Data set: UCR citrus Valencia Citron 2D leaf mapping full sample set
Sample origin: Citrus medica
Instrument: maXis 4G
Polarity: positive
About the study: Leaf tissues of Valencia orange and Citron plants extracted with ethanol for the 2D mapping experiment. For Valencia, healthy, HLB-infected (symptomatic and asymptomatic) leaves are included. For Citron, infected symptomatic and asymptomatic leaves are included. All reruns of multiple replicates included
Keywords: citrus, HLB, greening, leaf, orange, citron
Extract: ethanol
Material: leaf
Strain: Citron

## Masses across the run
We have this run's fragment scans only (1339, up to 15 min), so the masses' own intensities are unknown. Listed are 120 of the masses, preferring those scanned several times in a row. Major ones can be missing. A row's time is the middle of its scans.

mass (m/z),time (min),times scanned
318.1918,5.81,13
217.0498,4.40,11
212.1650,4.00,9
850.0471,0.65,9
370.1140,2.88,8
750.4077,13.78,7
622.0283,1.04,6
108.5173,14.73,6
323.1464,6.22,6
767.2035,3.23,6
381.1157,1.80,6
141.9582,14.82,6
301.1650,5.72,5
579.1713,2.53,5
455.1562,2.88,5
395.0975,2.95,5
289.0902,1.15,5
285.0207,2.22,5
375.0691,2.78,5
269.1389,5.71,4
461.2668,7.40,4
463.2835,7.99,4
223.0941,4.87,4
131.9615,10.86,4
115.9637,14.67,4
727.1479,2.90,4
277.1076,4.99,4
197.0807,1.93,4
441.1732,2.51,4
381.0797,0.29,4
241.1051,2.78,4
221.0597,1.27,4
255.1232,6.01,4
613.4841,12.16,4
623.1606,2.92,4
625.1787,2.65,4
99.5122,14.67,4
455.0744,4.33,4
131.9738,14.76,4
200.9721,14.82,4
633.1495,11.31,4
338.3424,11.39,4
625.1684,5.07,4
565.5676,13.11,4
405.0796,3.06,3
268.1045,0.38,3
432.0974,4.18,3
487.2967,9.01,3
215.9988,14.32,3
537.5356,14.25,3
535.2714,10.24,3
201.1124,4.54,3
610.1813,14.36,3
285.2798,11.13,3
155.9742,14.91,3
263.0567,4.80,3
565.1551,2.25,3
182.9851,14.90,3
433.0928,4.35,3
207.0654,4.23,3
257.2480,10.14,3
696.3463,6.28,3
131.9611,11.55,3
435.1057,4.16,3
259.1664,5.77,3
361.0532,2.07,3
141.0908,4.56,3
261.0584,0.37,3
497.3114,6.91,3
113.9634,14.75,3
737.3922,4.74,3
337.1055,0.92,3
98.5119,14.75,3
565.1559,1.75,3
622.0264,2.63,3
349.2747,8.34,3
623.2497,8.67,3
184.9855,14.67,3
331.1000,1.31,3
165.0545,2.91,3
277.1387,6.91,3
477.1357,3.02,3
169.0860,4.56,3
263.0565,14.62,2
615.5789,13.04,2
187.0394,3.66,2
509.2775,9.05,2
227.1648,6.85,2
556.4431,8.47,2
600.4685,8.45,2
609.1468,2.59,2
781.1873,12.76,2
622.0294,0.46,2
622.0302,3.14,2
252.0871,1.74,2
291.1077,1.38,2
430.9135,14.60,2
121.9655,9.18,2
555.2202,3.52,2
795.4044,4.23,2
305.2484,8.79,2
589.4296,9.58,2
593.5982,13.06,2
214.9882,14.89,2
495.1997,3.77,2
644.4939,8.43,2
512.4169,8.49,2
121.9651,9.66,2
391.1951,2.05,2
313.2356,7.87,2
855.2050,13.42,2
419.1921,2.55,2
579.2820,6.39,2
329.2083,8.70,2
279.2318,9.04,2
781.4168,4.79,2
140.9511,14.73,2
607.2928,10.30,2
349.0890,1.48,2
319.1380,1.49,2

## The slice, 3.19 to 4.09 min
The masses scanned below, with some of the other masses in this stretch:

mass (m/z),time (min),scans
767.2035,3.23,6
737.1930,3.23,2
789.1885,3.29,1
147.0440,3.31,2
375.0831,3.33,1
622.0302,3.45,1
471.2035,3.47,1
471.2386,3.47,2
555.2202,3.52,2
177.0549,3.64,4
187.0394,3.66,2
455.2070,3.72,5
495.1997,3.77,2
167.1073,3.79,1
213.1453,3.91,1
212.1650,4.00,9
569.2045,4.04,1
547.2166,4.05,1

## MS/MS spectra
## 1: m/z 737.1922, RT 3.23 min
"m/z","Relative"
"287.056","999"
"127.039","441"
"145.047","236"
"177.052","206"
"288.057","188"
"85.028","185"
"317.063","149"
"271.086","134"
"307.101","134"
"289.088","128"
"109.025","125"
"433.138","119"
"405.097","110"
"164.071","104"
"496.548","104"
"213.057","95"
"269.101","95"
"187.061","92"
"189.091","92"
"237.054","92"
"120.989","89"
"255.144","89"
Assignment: Ion formula probably C33H37O19+.
Fragment ions: 85.028 = C4H5O2+; 127.039 = C6H7O3+; 187.061 = C8H11O5+; 189.091 = C12H13O2+; 237.054 = C15H9O3+; 255.144 = C10H23O7+; 269.101 = C13H17O6+; 287.056 = C15H11O6+; 307.101 = C12H19O9+; 317.063 = C16H13O7+; 405.097 = C23H17O7+

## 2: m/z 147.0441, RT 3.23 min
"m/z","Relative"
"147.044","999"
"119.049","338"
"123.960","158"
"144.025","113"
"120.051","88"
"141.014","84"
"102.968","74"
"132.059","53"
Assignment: Composition C9H7O2+; not identified further.

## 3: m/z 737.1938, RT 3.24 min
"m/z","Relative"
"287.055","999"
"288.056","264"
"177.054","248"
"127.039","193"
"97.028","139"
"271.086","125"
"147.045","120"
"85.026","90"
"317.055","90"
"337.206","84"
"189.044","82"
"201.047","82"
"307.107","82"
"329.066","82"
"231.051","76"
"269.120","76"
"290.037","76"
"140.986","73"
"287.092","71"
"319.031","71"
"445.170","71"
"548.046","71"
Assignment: Ion formula probably C33H37O19+.
Fragment ions: 97.028 = C5H5O2+; 127.039 = C6H7O3+; 147.045 = C9H7O2+; 177.054 = C10H9O3+; 269.120 = C10H21O8+; 287.055 = C15H11O6+; 287.092 = C16H15O5+; 319.031 = C11H11O11+; 329.066 = C17H13O7+; 445.170 = C20H29O11+

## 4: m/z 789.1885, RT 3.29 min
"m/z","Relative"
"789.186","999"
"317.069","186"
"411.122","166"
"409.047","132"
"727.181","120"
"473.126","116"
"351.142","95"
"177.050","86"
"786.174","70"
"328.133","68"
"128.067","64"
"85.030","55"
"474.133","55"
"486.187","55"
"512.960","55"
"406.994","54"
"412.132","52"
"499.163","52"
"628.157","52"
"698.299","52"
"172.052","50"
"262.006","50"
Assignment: Ion C34H38NaO20+, likely [M+Na]+ of C34H38O20; structure open. Another ion of the same compound would help confirm this.
Fragment ions: 317.069 = C9H17O12+; 727.181 = C33H36NaO17+ (loss of CH2O3); 789.186 = C34H38NaO20+ precursor

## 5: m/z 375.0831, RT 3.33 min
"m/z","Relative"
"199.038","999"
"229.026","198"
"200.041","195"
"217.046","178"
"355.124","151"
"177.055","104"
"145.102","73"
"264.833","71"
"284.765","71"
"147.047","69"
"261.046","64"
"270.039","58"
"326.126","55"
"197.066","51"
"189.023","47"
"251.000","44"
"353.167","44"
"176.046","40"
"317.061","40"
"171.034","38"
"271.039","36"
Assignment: Ion formula probably C20H16NaO6+.
Fragment ions: 177.055 = C10H9O3+; 199.038 = C12H7O3+; 217.046 = C10H10NaO4+

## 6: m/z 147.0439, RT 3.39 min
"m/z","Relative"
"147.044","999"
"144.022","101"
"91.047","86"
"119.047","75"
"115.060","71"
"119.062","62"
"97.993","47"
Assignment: Ion formula probably C9H7O2+.

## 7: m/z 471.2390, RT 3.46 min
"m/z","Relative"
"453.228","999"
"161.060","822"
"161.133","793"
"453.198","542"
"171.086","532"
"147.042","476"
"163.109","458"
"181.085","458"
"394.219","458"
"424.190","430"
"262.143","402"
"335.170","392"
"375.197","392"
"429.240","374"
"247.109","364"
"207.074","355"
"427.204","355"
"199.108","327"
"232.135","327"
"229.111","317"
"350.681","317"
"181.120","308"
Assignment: Ion formula probably C27H35O7+. A better scan would help confirm this.

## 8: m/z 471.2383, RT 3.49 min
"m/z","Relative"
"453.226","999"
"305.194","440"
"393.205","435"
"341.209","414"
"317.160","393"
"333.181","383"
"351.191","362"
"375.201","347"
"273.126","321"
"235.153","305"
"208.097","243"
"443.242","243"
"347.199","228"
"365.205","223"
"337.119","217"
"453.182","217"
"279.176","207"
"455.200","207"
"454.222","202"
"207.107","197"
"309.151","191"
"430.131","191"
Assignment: Ion formula probably C27H35O7+.
Fragment ions: 235.153 = C11H23O5+; 279.176 = C20H23O+; 305.194 = C15H29O6+; 317.160 = C15H25O7+; 333.181 = C23H25O2+; 341.209 = C22H29O3+; 347.199 = C24H27O2+; 393.205 = C25H29O4+ (loss of C2H6O3); 443.242 = C26H35O6+ (loss of CO); 453.226 = C27H33O6+ (loss of H2O)

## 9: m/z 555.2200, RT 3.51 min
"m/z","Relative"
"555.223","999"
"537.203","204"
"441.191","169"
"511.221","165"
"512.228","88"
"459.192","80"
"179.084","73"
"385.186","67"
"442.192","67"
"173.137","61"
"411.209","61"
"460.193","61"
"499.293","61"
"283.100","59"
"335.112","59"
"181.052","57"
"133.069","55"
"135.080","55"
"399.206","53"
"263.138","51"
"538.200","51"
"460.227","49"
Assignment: Ion formula probably C28H36NaO10+. A better scan would help confirm this.

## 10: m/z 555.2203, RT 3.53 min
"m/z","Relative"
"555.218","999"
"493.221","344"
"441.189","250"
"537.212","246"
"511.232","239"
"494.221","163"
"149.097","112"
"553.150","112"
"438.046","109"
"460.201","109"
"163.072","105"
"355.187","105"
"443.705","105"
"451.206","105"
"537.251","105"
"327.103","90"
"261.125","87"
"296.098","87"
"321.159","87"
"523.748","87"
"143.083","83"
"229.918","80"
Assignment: Ion formula probably C28H36NaO10+.
Fragment ions: 149.097 = C10H13O+; 163.072 = C8H12NaO2+; 327.103 = C13H20NaO8+; 451.206 = C25H32NaO6+; 493.221 = C27H34NaO7+ (loss of CH2O3); 511.232 = C27H36NaO8+ (loss of CO2); 537.212 = C28H34NaO9+ (loss of H2O); 555.218 = C28H36NaO10+ precursor

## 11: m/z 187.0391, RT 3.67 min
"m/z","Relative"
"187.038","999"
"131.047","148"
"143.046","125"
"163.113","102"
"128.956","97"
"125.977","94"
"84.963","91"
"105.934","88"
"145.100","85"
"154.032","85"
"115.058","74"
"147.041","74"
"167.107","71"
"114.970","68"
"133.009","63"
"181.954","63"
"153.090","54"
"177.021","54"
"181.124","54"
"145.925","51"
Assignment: Ion formula probably C11H7O3+.

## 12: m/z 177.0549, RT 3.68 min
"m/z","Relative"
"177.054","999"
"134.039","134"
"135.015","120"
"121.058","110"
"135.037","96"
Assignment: Ion formula probably C10H9O3+. A better scan would help confirm this.

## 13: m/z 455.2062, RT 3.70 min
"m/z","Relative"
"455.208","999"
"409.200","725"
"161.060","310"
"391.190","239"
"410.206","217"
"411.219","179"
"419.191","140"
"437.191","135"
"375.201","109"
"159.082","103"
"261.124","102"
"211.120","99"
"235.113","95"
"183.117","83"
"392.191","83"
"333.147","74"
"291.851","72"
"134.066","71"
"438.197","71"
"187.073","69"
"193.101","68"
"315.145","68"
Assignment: Ion formula probably C26H31O7+.
Fragment ions: 161.060 = C10H9O2+; 183.117 = C14H15+; 193.101 = C15H13+; 315.145 = C15H23O7+; 333.147 = C22H21O3+; 391.190 = C25H27O4+ (loss of CH2O2 + H2O); 409.200 = C25H29O5+ (loss of CH2O2); 437.191 = C26H29O6+ (loss of H2O); 455.208 = C26H31O7+ precursor

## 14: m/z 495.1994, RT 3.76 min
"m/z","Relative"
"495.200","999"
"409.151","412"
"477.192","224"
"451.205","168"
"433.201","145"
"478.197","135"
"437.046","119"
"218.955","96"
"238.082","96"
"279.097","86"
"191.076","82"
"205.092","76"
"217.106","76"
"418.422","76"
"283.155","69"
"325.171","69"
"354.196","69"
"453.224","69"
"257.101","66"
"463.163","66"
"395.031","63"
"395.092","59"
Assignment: Ion formula probably C26H32NaO8+. A better scan would help confirm this.

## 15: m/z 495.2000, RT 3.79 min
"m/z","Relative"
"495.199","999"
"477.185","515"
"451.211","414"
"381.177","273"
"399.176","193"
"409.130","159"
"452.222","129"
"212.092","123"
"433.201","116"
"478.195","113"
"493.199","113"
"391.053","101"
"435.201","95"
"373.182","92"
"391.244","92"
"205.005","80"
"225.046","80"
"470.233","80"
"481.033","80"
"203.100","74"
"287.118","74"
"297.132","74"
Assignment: Ion formula probably C26H32NaO8+. A better scan would help confirm this.

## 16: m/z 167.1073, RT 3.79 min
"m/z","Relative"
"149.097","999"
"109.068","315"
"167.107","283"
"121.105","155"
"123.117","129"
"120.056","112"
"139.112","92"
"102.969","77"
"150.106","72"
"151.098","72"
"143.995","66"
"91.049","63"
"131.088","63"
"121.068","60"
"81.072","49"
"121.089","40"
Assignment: Ion C10H15O2+, likely [M+H]+ of C10H14O2; structure open.
Candidates for C10H14O2 [M+H]+, with the chance of each: 4-hydroxy-1,6a-dimethyl-1,4,5,6-tetrahydropentalen-2-one, CC1C(=O)C=C2C(O)CCC21C, p=5%; 5-[(E)-but-2-en-2-yl]-2,2-dimethylfuran-3-one, CC=C(C)C1=CC(=O)C(C)(C)O1, p=4%; 2-(2-ethenyl-2-methyl-3H-furan-5-yl)propanal, C=CC1(C)CC=C(C(C)C=O)O1, p=3%; none of these, p=88%
Fragment ions: 123.117 = C9H15+ (loss of CO2); 139.112 = C9H15O+ (loss of CO); 149.097 = C10H13O+ (loss of H2O); 167.107 = C10H15O2+ precursor

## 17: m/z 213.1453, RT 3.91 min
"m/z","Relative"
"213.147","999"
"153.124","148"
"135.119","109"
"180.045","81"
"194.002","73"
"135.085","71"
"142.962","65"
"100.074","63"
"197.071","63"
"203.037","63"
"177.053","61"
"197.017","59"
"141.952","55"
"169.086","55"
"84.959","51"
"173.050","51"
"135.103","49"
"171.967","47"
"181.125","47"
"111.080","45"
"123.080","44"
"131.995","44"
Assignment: Composition C10H22NaO3+; not identified further. Another ion of the same compound would help confirm this.

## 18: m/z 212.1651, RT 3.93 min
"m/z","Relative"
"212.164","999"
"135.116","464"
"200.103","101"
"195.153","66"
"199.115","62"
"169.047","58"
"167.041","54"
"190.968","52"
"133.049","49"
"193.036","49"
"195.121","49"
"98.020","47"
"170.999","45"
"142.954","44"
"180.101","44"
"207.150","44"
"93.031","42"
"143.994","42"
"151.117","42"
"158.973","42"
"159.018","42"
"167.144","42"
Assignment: Ion formula probably C12H22NO2+.

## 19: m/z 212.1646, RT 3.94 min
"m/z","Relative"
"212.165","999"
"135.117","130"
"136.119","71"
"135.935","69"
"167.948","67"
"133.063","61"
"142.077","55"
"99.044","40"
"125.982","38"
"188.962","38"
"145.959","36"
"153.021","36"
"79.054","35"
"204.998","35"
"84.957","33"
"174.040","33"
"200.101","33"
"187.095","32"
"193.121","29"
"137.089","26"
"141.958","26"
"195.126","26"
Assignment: Ion formula probably C12H22NO2+.

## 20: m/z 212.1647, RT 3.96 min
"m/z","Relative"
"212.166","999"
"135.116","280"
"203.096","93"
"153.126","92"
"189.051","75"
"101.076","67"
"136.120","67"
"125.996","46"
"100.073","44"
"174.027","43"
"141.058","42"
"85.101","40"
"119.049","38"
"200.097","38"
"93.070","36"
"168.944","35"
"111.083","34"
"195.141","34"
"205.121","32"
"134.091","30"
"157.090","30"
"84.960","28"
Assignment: Composition C12H22NO2+; not identified further.

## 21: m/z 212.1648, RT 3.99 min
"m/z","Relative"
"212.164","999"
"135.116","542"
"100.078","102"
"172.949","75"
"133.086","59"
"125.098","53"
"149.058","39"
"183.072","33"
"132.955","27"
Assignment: Composition C12H22NO2+; not identified further. A better scan would help confirm this.
Fragment ions: 135.116 = C10H15+ (loss of C2H7NO2); 212.164 = C12H22NO2+ precursor

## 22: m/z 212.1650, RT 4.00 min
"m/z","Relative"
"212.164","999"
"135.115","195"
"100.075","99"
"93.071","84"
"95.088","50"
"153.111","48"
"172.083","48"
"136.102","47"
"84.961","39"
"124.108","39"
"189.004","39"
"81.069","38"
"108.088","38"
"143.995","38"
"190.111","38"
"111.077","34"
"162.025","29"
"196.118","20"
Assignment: Composition C12H22NO2+; not identified further.

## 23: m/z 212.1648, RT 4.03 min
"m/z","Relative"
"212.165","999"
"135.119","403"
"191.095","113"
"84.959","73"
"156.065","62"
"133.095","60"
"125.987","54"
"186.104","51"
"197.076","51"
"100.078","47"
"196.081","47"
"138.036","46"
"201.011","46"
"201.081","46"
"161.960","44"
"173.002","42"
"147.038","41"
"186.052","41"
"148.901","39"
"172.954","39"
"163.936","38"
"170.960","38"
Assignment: Ion formula probably C12H22NO2+.

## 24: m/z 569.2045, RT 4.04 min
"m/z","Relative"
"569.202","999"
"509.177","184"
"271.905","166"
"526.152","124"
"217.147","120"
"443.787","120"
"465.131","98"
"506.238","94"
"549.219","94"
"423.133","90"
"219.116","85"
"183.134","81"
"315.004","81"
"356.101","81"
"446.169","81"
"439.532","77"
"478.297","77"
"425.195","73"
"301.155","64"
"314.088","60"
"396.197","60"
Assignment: Ion formula probably C28H34NaO11+. Another ion of the same compound would help confirm this.

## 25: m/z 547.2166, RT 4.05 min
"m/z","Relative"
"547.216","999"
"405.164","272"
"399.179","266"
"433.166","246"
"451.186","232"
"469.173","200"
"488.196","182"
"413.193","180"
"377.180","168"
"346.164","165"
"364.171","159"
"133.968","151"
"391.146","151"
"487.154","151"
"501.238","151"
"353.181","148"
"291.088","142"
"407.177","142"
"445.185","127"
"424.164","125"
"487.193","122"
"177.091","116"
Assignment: Ion formula probably C28H35O11+. A better scan would help confirm this.

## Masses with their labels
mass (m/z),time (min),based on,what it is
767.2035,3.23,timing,probably [M+H]+ of the molecule that gives 789.1885 (C34H38O20)
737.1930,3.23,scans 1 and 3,tentatively C33H37O19+
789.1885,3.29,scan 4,probably C34H38O20 [M+Na]+
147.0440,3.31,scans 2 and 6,probably C9H7O2+
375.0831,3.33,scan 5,tentatively C20H16NaO6+
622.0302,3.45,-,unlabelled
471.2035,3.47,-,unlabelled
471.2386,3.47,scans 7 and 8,tentatively C27H35O7+
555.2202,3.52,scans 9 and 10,tentatively C28H36NaO10+
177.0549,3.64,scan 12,tentatively C10H9O3+
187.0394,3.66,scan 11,tentatively C11H7O3+
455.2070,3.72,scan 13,tentatively C26H31O7+
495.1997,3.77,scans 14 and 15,tentatively C26H32NaO8+
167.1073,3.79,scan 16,probably C10H14O2 [M+H]+
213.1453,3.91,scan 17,probably C10H22NaO3+
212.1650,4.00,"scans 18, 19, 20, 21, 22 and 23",tentatively C12H22NO2+
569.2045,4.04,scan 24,tentatively C28H34NaO11+
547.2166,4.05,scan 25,tentatively C28H35O11+

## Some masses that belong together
- At 3.29 min, 2 masses probably come from one molecule, C34H38O20: 789.1885 [M+Na]+ and 767.2035 [M+H]+.